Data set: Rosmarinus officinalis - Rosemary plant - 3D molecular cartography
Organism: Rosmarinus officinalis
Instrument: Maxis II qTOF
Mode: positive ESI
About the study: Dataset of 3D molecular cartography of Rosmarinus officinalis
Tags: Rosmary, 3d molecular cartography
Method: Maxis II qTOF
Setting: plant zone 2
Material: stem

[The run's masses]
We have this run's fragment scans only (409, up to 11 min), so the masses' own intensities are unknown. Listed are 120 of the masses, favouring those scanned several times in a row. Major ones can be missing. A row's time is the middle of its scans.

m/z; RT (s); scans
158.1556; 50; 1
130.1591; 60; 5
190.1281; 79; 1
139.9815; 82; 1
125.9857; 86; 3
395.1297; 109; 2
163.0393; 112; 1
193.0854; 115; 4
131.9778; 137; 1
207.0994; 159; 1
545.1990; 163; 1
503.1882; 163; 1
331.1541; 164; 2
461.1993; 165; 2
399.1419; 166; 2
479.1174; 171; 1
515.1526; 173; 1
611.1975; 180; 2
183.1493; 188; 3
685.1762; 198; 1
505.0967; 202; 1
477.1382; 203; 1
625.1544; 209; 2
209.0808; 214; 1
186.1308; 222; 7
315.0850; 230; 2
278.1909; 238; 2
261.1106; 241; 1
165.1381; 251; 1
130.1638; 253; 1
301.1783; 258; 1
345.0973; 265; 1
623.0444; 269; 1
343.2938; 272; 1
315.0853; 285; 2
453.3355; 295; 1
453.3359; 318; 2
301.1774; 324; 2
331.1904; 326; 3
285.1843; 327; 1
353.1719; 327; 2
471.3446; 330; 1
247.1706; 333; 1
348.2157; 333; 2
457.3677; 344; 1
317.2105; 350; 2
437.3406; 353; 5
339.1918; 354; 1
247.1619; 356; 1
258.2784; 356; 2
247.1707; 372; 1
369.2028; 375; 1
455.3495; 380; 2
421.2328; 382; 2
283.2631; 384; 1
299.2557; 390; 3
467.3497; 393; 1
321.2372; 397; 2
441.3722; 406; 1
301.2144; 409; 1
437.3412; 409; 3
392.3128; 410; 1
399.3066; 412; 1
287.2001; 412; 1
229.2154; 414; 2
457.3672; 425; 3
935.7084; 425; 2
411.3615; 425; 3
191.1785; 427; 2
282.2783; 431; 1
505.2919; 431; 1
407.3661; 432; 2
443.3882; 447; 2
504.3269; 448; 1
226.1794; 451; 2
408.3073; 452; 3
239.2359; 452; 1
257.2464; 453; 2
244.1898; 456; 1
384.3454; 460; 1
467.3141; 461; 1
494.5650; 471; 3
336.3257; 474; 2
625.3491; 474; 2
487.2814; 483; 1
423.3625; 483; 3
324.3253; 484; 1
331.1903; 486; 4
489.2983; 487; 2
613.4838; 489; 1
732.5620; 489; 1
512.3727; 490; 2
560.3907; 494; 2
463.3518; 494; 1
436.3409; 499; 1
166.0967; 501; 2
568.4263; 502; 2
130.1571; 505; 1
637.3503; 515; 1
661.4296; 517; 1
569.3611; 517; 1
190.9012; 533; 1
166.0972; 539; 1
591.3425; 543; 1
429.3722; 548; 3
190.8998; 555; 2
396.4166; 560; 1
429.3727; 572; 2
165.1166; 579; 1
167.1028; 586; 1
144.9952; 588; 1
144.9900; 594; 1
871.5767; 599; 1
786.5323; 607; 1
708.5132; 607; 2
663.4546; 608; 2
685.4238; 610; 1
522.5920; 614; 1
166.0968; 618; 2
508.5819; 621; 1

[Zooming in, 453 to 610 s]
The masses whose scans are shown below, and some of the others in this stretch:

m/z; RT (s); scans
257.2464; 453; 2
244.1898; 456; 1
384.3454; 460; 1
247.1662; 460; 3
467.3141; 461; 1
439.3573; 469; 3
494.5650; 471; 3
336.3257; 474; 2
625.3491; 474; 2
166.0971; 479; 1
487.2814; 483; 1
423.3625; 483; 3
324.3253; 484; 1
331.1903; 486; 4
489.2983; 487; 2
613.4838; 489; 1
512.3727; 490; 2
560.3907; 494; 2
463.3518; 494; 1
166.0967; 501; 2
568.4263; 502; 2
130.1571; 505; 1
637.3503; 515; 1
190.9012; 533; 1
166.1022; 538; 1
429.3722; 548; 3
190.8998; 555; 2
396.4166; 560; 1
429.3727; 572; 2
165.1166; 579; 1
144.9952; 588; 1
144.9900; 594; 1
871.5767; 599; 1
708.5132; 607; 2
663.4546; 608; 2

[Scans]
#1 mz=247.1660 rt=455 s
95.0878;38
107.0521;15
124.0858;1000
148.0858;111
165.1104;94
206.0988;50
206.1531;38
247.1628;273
Best ion formula, uncertain: C12H19N6+. (p = 0.74).
Peak assignments: m/z 124.0858 C6H10N3+ loss of C6H9N3; m/z 148.0858 C8H10N3+ loss of C4H9N3

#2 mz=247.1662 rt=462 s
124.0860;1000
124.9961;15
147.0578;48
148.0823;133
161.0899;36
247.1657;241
Composition C12H19N6+; not identified further. A better scan would help confirm this. (p = 0.96).
Peak assignments: m/z 124.0860 C6H10N3+ loss of C6H9N3; m/z 247.1657 precursor

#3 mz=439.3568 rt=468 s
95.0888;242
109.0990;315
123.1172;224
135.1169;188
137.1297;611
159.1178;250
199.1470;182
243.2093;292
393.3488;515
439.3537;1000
Composition C30H47O2+; not identified further.

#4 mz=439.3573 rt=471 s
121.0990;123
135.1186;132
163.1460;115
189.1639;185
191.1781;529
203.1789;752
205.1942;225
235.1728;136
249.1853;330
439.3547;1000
Composition C30H47O2+; not identified further. (p = 1.00). Likely class: Prenol lipids.
Peak assignments: m/z 189.1639 C14H21+; m/z 191.1781 C14H23+; m/z 203.1789 C15H23+; m/z 205.1942 C15H25+; m/z 249.1853 C16H25O2+ loss of C14H22; m/z 439.3547 precursor

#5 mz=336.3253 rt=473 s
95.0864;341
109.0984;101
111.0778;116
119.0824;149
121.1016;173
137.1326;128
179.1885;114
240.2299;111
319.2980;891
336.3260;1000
Best ion formula, uncertain: C22H42NO+. (p = 0.77).
Peak assignments: m/z 95.0864 C7H11+; m/z 121.1016 C9H13+; m/z 137.1326 C10H17+ loss of C12H25NO; m/z 240.2299 C15H30NO+ loss of C7H12; m/z 319.2980 C22H39O+ loss of NH3; m/z 336.3260 precursor

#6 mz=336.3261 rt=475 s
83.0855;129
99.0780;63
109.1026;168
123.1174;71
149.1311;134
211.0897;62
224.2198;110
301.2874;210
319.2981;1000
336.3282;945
Composition C22H42NO+; not identified further. (p = 0.95).
Peak assignments: m/z 83.0855 C6H11+; m/z 123.1174 C9H15+; m/z 149.1311 C11H17+ loss of C11H25NO; m/z 301.2874 C22H37+ loss of H2O + NH3; m/z 319.2981 C22H39O+ loss of NH3; m/z 336.3282 precursor

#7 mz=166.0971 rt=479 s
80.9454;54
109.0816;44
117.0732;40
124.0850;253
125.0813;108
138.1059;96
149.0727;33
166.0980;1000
Best ion formula, uncertain: C8H12N3O+. A better scan would help confirm this.

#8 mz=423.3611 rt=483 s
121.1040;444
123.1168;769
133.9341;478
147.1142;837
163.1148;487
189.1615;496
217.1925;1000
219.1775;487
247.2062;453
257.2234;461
Small ions: 123.1168 C9H15+. No confident formula. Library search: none.

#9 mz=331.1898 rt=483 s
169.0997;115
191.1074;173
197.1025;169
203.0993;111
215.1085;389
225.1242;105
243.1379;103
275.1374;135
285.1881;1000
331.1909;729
Composition C20H27O4+; not identified further.

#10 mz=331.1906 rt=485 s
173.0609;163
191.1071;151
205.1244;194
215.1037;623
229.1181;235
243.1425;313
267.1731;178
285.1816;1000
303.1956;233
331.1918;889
Tentatively Carnosol, CC(C)c1cc2c(c(O)c1O)C13CCCC(C)(C)C1CC2OC3=O (C20H26O4, [M+H]+).

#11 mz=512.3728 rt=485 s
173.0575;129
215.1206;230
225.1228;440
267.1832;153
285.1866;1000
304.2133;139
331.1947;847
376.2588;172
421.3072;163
Best ion formula, uncertain: C32H50NO4+. A better scan would help confirm this. Some main peaks are unassigned, so the spectrum may be mixed.

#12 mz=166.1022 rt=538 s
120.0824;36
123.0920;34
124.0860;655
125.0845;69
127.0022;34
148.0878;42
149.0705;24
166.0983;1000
No confident formula. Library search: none.

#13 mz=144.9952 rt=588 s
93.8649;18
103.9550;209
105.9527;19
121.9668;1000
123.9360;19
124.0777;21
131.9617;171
Likely inorganic or metal-containing ion. (p = 0.80)

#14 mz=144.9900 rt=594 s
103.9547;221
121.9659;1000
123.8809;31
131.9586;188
Likely inorganic or metal-containing ion. (p = 0.80)

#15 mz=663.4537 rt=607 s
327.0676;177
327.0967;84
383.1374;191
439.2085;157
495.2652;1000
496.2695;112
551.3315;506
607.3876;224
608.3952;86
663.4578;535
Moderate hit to Tris(2,4-di-tert-butylphenyl)phosphate, CC(C)(C)c1ccc(OP(=O)(Oc2ccc(C(C)(C)C)cc2C(C)(C)C)Oc2ccc(C(C)(C)C)cc2C(C)(C)C)c(C(C)(C)C)c1; C42H63O4P as [M+H]+. The formula is firmer than the structure.
Peak assignments: m/z 383.1374 C22H24O4P+; m/z 495.2652 C30H40O4P+ loss of C12H24; m/z 551.3315 C34H48O4P+ loss of C8H16; m/z 607.3876 C38H56O4P+ loss of C4H8; m/z 663.4578 precursor

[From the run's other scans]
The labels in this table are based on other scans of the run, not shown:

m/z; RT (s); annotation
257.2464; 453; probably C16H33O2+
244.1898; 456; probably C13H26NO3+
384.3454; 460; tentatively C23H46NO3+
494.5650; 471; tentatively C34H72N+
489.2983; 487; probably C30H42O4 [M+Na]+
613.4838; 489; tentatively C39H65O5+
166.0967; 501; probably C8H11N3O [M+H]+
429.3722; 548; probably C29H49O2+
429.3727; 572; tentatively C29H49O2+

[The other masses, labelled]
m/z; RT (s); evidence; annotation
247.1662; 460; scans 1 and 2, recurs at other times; tentatively C12H19N6+ (perhaps background, or a peak's tail)
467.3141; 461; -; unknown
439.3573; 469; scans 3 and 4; probably C30H47O2+
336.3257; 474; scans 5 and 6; tentatively C22H42NO+
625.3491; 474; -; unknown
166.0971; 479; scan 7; tentatively C8H12N3O+
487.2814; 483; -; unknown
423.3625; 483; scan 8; unknown
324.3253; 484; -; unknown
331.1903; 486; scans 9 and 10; tentatively Carnosol, C20H26O4 [M+H]+
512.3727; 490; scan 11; tentatively C32H50NO4+ (the spectrum may be mixed)
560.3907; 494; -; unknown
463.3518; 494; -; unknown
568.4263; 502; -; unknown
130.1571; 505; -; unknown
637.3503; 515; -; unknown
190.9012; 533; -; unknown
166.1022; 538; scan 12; unknown
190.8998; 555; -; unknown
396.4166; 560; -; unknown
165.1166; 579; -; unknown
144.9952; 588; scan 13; probably an inorganic or metal-containing ion
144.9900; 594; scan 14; probably an inorganic or metal-containing ion
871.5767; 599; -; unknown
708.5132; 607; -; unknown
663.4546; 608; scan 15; tentatively Tris(2,4-di-tert-butylphenyl)phosphate or an isomer, C42H63O4P [M+H]+, usually a lab contaminant